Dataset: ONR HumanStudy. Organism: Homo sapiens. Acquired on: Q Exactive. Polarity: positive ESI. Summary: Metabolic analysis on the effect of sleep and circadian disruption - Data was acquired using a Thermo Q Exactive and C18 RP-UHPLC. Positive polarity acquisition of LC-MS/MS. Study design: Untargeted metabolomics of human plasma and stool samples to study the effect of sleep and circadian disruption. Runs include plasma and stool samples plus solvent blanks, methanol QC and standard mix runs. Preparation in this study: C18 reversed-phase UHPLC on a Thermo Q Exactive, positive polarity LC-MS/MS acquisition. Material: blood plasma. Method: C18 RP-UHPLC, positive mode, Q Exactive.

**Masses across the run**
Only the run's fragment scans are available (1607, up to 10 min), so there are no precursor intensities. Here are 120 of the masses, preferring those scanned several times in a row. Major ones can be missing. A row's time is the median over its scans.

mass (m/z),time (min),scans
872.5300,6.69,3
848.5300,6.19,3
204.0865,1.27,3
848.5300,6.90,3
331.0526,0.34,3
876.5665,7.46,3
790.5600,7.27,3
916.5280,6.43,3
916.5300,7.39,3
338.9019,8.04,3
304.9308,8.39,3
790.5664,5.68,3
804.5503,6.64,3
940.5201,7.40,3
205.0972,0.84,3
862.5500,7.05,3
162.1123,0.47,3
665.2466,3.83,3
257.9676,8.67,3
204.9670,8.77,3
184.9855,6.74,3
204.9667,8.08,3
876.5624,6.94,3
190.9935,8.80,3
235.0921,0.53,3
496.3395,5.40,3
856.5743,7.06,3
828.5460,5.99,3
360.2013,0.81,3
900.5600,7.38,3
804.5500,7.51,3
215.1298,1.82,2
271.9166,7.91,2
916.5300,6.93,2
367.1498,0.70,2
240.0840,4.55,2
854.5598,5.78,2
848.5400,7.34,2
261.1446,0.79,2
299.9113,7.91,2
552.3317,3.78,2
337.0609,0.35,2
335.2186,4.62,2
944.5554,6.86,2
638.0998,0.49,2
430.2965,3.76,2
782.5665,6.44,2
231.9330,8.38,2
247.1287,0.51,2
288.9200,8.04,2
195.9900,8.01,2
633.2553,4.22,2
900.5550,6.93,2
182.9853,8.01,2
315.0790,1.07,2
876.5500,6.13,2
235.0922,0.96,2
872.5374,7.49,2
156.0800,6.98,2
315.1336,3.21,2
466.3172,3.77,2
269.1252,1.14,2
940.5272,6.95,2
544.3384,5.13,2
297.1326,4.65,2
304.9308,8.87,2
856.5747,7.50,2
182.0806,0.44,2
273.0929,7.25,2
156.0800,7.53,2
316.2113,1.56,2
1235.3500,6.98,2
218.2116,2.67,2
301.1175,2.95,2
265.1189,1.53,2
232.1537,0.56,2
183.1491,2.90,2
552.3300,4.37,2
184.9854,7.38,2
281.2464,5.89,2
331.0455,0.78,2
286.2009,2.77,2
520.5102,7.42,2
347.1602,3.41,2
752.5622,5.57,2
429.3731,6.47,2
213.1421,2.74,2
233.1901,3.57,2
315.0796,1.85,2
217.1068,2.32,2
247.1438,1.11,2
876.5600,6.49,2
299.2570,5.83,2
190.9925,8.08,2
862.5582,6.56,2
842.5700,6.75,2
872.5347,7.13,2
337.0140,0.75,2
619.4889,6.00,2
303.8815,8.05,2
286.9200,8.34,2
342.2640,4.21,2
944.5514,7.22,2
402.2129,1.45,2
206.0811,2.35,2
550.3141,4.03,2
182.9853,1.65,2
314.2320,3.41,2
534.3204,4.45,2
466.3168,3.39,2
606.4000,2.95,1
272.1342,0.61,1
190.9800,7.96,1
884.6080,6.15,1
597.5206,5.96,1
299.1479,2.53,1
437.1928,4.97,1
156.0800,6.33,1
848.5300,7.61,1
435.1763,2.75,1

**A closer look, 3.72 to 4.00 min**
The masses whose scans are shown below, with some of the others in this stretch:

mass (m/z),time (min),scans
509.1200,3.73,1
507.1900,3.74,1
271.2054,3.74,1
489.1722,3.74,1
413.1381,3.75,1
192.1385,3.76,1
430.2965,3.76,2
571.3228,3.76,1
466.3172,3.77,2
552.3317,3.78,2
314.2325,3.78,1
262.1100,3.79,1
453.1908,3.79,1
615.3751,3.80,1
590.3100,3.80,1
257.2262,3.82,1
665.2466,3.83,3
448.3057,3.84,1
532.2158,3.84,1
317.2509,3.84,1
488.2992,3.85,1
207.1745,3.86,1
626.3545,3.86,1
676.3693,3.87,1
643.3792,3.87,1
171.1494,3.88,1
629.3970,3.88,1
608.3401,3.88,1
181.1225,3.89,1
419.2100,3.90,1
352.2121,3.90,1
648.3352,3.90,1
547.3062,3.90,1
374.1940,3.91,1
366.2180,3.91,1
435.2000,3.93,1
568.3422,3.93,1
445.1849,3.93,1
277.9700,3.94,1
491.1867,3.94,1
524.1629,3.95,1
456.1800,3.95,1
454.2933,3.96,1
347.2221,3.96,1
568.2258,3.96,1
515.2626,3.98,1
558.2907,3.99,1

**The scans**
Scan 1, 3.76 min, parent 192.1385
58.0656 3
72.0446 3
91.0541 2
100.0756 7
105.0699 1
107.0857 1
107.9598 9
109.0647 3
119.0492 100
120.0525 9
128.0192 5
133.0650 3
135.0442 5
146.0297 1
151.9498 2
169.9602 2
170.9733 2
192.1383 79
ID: Ion formula C12H18NO+; adduct and structure open. Class: Benzene and substituted derivatives.
Peak formulas, by exact mass:
  192.1383: C12H18NO+ precursor
  119.0492: C8H7O+ loss of C4H11N
  100.0756: C5H10NO+ loss of C7H8

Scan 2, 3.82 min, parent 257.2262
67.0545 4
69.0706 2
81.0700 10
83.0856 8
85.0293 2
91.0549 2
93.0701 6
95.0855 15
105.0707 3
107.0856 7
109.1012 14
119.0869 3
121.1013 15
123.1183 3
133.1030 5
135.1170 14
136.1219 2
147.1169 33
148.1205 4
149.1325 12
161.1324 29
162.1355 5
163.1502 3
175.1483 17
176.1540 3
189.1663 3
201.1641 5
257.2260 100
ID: Ion formula C19H29+; adduct and structure open. Class: Steroids and steroid derivatives.
Ranked candidates:
  0.15 Androstane-3,17-diol, CC12CCC3C(CCC4CC(O)CCC43C)C1CCC2O as [M+H-2H2O]+
  0.09 CC12CCCC1C1CC=C3CC(O)CCC3(C)C1CC2 as [M+H-H2O]+
  0.09 CC12CCCC=C1CCC1C2CCC2(C)C(O)CCC12 as [M+H-H2O]+
  0.67 not listed
Peak formulas, by exact mass:
  257.2260: C19H29+ precursor
  201.1641: C15H21+ loss of C4H8
  175.1483: C13H19+ loss of C6H10
  161.1324: C12H17+ loss of C7H12
  149.1325: C11H17+
  147.1169: C11H15+
  135.1170: C10H15+
  121.1013: C9H13+
  109.1012: C8H13+
  107.0856: C8H11+
  105.0707: C8H9+
  95.0855: C7H11+
  93.0701: C7H9+
  91.0549: C7H7+
  83.0856: C6H11+
  81.0700: C6H9+
  69.0706: C5H9+
  67.0545: C5H7+

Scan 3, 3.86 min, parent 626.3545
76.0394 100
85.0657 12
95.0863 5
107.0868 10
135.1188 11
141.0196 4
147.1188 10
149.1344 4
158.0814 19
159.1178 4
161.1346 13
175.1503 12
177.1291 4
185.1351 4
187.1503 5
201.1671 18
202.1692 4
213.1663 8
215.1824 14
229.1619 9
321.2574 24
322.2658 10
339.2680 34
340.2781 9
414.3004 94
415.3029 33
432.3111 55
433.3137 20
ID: Ion C32H52NO11+, likely [M+H]+ of C32H51NO11; structure open. Class: Steroids and steroid derivatives.
Ranked candidates for C32H51NO11 [M+H]+:
  0.17 Glycochenodeoxycholic acid 3-glucuronide, CC(CCC(=O)NCC(=O)O)C1CCC2C3C(O)CC4CC(OC5OC(C(=O)O)C(O)C(O)C5O)CCC4(C)C3CCC12C
  0.12 CC(CCC(=O)NCC(=O)O)C1CCC2C3CCC4CC(OC5OC(C(=O)O)C(O)C(O)C5O)CCC4(C)C3CC(O)C12C (in silico)
  0.71 not listed
Peak formulas, by exact mass:
  432.3111: C26H42NO4+
  414.3004: C26H40NO3+
  339.2680: C24H35O+
  322.2658: C24H34+•
  321.2574: C24H33+
  159.1178: C12H15+
  158.0814: C7H12NO3+
  95.0863: C7H11+
  85.0657: C5H9O+
  76.0394: C2H6NO2+

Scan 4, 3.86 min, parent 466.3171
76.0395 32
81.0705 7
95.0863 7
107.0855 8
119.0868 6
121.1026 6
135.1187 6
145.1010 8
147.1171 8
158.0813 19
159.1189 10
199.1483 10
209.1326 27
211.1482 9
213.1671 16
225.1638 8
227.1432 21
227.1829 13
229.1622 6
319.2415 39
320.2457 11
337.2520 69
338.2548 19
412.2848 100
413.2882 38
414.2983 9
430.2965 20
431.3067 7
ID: Level 2: glycocholic acid | C26H43NO6 | [M+H]+ | CC(CCC(=O)NCC(=O)O)C1CCC2C3C(O)CC4CC(O)CCC4(C)C3CC(O)C12C. Belongs to Lipids and lipid-like molecules > Steroids and steroid derivatives.
Peak formulas, by exact mass:
  430.2965: C26H40NO4+ loss of 2 H2O
  412.2848: C26H38NO3+ loss of 3 H2O
  337.2520: C24H33O+
  319.2415: C24H31+
  227.1432: C16H19O+
  225.1638: C17H21+
  211.1482: C16H19+
  209.1326: C16H17+
  199.1483: C15H19+
  158.0813: C7H12NO3+ (piece *C(C)CCC(=O)NCC(=O)O)
  147.1171: C11H15+
  145.1010: C11H13+
  107.0855: C8H11+
  95.0863: C7H11+
  81.0705: C6H9+
  76.0395: C2H6NO2+

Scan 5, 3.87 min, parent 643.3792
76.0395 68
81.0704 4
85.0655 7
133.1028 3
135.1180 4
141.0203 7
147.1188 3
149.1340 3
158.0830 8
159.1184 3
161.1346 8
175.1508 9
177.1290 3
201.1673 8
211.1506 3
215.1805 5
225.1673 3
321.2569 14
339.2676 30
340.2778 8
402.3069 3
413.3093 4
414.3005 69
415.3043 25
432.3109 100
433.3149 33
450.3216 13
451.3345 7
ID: Appears at about the same time as scan 3, and the two masses fit one molecule, C32H51NO11, as [M+H]+ there and [M+NH4]+ here. Tentatively Glycochenodeoxycholic acid 3-glucuronide, CC(CCC(=O)NCC(=O)O)C1CCC2C3C(O)CC4CC(OC5OC(C(=O)O)C(O)C(O)C5O)CCC4(C)C3CCC12C or a related isomer (C32H51NO11, [M+NH4]+). Class: Steroids and steroid derivatives.
Ranked candidates for C32H51NO11 [M+NH4]+:
  0.33 Glycochenodeoxycholic acid 3-glucuronide, CC(CCC(=O)NCC(=O)O)C1CCC2C3C(O)CC4CC(OC5OC(C(=O)O)C(O)C(O)C5O)CCC4(C)C3CCC12C
  0.67 not listed
Peak formulas, by exact mass:
  451.3345: C29H43N2O2+
  450.3216: C26H44NO5+
  432.3109: C26H42NO4+
  414.3005: C26H40NO3+
  339.2676: C24H35O+
  321.2569: C24H33+
  215.1805: C16H23+
  85.0655: C5H9O+
  76.0395: C2H6NO2+

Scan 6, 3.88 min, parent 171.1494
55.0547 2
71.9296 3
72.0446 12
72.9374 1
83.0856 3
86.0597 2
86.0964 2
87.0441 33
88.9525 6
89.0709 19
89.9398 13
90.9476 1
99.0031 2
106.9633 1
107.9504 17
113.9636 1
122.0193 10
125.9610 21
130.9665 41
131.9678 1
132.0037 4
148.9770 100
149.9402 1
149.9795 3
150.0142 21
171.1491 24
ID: Ion formula probably C9H19N2O+. Some main peaks are unassigned, so the spectrum may be mixed.

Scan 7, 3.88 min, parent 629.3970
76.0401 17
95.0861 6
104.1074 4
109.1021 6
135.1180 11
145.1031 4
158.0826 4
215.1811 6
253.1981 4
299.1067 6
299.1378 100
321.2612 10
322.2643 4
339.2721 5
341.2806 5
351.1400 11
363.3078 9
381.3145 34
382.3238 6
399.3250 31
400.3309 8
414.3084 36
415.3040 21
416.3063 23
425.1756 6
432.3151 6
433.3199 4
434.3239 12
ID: Ion formula probably C32H57N2O10+. This ion alone may not settle the call.
Peak formulas, by exact mass:
  416.3063: C30H40O+•
  415.3040: C23H43O6+
  399.3250: C27H43O2+
  351.1400: C13H23N2O9+
  341.2806: C19H37N2O3+
  299.1378: C17H19N2O3+
  109.1021: C8H13+
  104.1074: C5H14NO+
  95.0861: C7H11+
  76.0401: C2H6NO2+

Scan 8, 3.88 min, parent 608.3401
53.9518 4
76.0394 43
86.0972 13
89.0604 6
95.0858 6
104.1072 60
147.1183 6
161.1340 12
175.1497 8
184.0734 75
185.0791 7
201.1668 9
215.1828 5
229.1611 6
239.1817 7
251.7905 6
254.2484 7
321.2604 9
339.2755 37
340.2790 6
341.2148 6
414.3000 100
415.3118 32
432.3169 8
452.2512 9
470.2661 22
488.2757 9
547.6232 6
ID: Fragments with one fitting formula: 104.1072 C5H14NO+, 95.0858 C7H11+, 89.0604 C4H9O2+, 86.0972 C5H12N+, 76.0394 C2H6NO2+. Possible markers: 104.1072 (choline). No confident formula. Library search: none.

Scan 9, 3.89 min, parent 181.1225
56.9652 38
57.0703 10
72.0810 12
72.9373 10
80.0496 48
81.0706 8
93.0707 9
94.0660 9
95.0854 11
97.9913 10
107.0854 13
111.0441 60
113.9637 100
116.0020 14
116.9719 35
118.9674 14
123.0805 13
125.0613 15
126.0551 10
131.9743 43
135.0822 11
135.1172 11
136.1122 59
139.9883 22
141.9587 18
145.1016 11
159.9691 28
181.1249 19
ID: Ion formula C11H17O2+; adduct and structure open. May be an in-source fragment. Some main peaks are unassigned, so the spectrum may be mixed.

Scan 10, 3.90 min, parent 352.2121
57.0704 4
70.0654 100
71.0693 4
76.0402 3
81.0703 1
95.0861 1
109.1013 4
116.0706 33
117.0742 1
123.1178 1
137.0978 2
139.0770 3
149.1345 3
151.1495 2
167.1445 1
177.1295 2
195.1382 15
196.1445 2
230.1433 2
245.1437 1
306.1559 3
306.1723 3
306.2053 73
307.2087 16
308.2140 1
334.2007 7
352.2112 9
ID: Ion C19H30NO5+, likely [M+H]+ of C19H29NO5; structure open. Class: Carboxylic acids and derivatives.
Peak formulas, by exact mass:
  352.2112: C19H30NO5+ precursor
  334.2007: C19H28NO4+ loss of H2O
  306.2053: C18H28NO3+ loss of CH2O2
  195.1382: C12H19O2+
  116.0706: C5H10NO2+
  109.1013: C8H13+
  70.0654: C4H8N+

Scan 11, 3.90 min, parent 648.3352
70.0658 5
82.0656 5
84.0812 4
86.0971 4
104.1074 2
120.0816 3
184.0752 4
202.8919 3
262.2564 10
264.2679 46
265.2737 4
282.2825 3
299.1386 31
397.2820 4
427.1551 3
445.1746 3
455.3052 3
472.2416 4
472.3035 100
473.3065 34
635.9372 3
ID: Elutes with scan 5, and together they fit one molecule, C32H51NO11, as [M+NH4]+ there and [M+Na]+ here. That would make the ion C32H51NNaO11+.
Ranked candidates for C32H51NO11 [M+Na]+:
  0.09 CC(CCC(=O)NCC(=O)O)C1CCC2C3CCC4CC(OC5OC(C(=O)O)C(O)C(O)C5O)CCC4(C)C3CC(O)C12C (in silico)
  0.06 Glycochenodeoxycholic acid 3-glucuronide, CC(CCC(=O)NCC(=O)O)C1CCC2C3C(O)CC4CC(OC5OC(C(=O)O)C(O)C(O)C5O)CCC4(C)C3CCC12C
  0.05 CC(CCC(=O)NCC(=O)OC1OC(C(=O)O)C(O)C(O)C1O)C1CCC2C3CCC4CC(O)CCC4(C)C3CC(O)C12C (in silico)
  0.80 not listed
Peak formulas, by exact mass:
  472.3035: C26H43NNaO5+
  264.2679: C18H34N+
  184.0752: C12H10NO+
  82.0656: C5H8N+
  70.0658: C4H8N+

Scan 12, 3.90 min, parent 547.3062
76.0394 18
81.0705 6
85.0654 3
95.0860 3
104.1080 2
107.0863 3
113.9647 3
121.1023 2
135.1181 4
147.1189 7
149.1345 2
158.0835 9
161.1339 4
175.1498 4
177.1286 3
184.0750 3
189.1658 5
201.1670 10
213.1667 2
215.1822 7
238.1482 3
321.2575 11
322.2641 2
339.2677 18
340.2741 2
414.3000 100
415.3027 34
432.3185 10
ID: Tentatively CC(CCC(=O)NCC(=O)O)C1CCC2C3C(O)CC4CC(OS(=O)(=O)O)CCC4(C)C3CCC12C or a related isomer (C26H43NO8S, [M+NH4]+). Class: Steroids and steroid derivatives.
Ranked candidates for C26H43NO8S [M+NH4]+:
  0.21 CC(CCC(=O)NCC(=O)O)C1CCC2C3C(O)CC4CC(OS(=O)(=O)O)CCC4(C)C3CCC12C
  0.05 glycodeoxycholic acid 3-sulfate, CC(CCC(=O)NCC(=O)O)C1CCC2C3CCC4CC(OS(=O)(=O)O)CCC4(C)C3CC(O)C12C
  0.03 glycochenodeoxycholic acid 7-sulfate, CC(CCC(=O)NCC(=O)O)C1CCC2C3C(OS(=O)(=O)O)CC4CC(O)CCC4(C)C3CCC12C
  0.71 not listed
Peak formulas, by exact mass:
  339.2677: C24H35O+
  215.1822: C13H27S+
  201.1670: C12H25S+
  189.1658: C11H25S+
  81.0705: C6H9+
  76.0394: C2H6NO2+

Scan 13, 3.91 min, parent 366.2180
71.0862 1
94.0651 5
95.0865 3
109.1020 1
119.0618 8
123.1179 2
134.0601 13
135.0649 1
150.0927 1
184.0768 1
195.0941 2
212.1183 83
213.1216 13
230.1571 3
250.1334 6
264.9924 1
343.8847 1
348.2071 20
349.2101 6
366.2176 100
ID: Ion C22H28N3O2+, likely [M+H]+ of C22H27N3O2; structure open. Class: Benzene and substituted derivatives.
Peak formulas, by exact mass:
  366.2176: C22H28N3O2+ precursor
  348.2071: C22H26N3O+ loss of H2O
  250.1334: C16H16N3+
  212.1183: C13H14N3+
  134.0601: C8H8NO+
  94.0651: C6H8N+

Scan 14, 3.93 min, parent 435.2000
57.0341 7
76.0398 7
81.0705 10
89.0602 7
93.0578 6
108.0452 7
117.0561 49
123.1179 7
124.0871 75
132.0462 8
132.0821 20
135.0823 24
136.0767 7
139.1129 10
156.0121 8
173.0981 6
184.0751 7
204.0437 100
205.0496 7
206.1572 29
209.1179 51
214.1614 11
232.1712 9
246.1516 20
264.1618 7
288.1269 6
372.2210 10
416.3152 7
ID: Fragments with one fitting formula: 136.0767 C8H10NO+, 108.0452 C6H6NO+, 89.0602 C4H9O2+, 81.0705 C6H9+, 76.0398 C2H6NO2+, 57.0341 C3H5O+. No confident formula. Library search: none.

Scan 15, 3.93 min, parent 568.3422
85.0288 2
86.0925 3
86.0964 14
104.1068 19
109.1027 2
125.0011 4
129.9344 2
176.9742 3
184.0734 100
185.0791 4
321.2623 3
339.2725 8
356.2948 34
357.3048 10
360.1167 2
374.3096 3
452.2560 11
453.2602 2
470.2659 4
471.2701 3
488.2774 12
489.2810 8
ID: Lipid: LPC 22:6 (C30H50NO7P, [M+H]+). Double-bond position and branching are not determined.
Peak formulas, by exact mass:
  488.2774: C24H43NO7P+ loss of C6H8
  470.2659: C24H41NO6P+ loss of C6H10O
  452.2560: C24H39NO5P+
  357.3048: C24H39NO+•
  356.2948: C24H38NO+
  184.0734: C5H15NO4P+
  104.1068: C5H14NO+
  86.0964: C5H12N+

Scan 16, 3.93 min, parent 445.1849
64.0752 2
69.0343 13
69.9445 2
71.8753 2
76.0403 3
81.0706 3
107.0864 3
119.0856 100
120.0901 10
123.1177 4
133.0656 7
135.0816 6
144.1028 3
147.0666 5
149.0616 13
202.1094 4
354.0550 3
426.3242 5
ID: Ion C24H29O8+, likely [M+H]+ of C24H28O8; structure open. This scan alone may not settle the call.
Peak formulas, by exact mass:
  133.0656: C9H9O+
  123.1177: C9H15+
  119.0856: C9H11+
  69.0343: C4H5O+

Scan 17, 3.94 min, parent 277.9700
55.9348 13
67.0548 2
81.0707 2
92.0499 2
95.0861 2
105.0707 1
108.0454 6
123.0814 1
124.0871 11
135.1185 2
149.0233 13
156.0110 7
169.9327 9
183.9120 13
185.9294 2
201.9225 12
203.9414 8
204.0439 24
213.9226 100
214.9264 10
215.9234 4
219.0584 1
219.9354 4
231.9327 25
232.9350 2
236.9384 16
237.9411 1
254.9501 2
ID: Reads as inorganic or metal-containing ion.

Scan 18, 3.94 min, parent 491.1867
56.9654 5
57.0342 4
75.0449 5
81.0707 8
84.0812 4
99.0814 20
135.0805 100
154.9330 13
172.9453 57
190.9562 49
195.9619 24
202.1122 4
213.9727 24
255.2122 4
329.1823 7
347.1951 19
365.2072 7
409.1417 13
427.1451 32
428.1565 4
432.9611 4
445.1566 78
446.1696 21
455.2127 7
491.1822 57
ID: Fragments with one fitting formula: 99.0814 C6H11O+, 81.0707 C6H9+, 75.0449 C3H7O2+. No confident formula. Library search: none.

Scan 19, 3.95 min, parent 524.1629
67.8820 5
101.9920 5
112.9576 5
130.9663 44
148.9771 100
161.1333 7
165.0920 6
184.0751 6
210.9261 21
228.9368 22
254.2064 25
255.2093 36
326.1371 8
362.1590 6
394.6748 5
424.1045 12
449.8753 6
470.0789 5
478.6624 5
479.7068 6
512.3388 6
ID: Fragments with one fitting formula: 165.0920 C10H13O2+, 161.1333 C12H17+. No confident formula. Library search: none.

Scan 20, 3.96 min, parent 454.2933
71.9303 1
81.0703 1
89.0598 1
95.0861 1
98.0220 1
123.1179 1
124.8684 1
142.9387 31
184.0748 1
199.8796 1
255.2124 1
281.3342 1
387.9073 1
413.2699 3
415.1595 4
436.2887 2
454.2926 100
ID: Ion formula probably C26H41NNaO4+. This ion alone may not settle the call.

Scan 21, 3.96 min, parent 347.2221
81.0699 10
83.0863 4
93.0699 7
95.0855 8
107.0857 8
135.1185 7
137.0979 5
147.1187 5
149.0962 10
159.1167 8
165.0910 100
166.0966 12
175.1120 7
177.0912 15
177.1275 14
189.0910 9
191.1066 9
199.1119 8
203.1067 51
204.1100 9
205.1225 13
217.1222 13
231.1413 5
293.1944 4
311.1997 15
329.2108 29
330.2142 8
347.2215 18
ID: Ion formula C21H31O4+; adduct and structure open.
Peak formulas, by exact mass:
  347.2215: C21H31O4+ precursor
  329.2108: C21H29O3+ loss of H2O
  311.1997: C21H27O2+ loss of 2 H2O
  217.1222: C14H17O2+
  205.1225: C13H17O2+
  203.1067: C13H15O2+
  199.1119: C14H15O+
  191.1066: C12H15O2+
  189.0910: C12H13O2+
  177.1275: C12H17O+
  177.0912: C11H13O2+
  175.1120: C12H15O+
  165.0910: C10H13O2+
  159.1167: C12H15+
  149.0962: C10H13O+
  107.0857: C8H11+
  95.0855: C7H11+
  93.0699: C7H9+
  83.0863: C6H11+
  81.0699: C6H9+

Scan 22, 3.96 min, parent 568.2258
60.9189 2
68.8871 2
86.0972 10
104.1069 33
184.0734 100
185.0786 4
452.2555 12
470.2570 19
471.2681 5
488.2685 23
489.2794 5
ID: Losses from the precursor: SO3 to 488.2685. Fragments with one fitting formula: 104.1069 C5H14NO+, 86.0972 C5H12N+. Possible markers: 104.1069 (choline). No confident formula. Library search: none.

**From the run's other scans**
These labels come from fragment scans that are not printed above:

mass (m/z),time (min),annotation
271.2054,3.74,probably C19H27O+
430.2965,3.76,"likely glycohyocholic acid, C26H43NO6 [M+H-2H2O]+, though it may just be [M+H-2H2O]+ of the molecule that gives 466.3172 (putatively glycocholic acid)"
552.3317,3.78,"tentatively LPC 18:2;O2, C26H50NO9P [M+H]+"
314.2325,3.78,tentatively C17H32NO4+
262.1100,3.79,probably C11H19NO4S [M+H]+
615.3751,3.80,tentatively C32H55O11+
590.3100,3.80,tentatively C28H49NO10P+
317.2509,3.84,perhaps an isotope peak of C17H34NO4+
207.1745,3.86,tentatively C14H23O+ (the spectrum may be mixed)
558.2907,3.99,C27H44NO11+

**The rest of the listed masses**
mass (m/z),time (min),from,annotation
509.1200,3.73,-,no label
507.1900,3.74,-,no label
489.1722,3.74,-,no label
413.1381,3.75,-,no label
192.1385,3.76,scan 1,C12H18NO+
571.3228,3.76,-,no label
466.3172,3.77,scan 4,"putatively glycocholic acid, C26H43NO6 [M+H]+"
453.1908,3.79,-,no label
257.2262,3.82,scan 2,C19H29+
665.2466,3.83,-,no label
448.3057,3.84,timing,probably [M+H-H2O]+ of the molecule that gives 466.3172 (putatively glycocholic acid)
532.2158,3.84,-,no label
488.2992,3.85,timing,probably [M+Na]+ of the molecule that gives 466.3172 (putatively glycocholic acid)
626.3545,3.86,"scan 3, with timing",probably [M+H]+ of the molecule that gives 643.3792 (tentatively Glycochenodeoxycholic acid 3-glucuronide or an isomer)
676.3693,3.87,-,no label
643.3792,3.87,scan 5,"tentatively Glycochenodeoxycholic acid 3-glucuronide or an isomer, C32H51NO11 [M+NH4]+"
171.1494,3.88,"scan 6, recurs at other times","tentatively C9H19N2O+ (the spectrum may be mixed) (perhaps background, or a peak's tail)"
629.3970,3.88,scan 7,tentatively C32H57N2O10+
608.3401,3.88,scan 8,no label
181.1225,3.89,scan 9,probably C11H17O2+ (the spectrum may be mixed)
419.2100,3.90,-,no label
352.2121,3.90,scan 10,probably C19H29NO5 [M+H]+
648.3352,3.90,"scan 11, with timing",probably [M+Na]+ of the molecule that gives 643.3792 (tentatively Glycochenodeoxycholic acid 3-glucuronide or an isomer)
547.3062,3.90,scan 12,"tentatively CC(CCC(=O)NCC(=O)O)C1CCC2C3C(O)CC4CC(OS(=O)(=O)O)CCC4(C)C3CCC12C or an isomer, C26H43NO8S [M+NH4]+"
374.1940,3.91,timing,probably [M+Na]+ of the molecule that gives 352.2121 (C19H29NO5)
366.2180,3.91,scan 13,probably C22H27N3O2 [M+H]+
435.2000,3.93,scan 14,no label
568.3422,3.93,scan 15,"LPC 22:6, C30H50NO7P [M+H]+"
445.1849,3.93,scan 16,probably C24H28O8 [M+H]+
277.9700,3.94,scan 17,probably an inorganic or metal-containing ion
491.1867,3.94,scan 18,no label
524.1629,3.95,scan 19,no label
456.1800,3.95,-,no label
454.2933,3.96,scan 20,tentatively C26H41NNaO4+
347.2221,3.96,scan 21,C21H31O4+
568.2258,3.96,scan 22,no label
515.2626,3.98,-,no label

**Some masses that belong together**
- At 3.77 min, 3 masses probably come from one molecule, putatively glycocholic acid (C26H43NO6): 466.3172 [M+H]+, 488.2992 [M+Na]+ and 448.3057 [M+H-H2O]+.
- At 3.87 min, 3 masses probably come from one molecule, tentatively Glycochenodeoxycholic acid 3-glucuronide or an isomer (C32H51NO11): 643.3792 [M+NH4]+, 626.3545 [M+H]+ and 648.3352 [M+Na]+.
- At 3.90 min, 2 masses probably come from one molecule, C19H29NO5: 352.2121 [M+H]+ and 374.1940 [M+Na]+.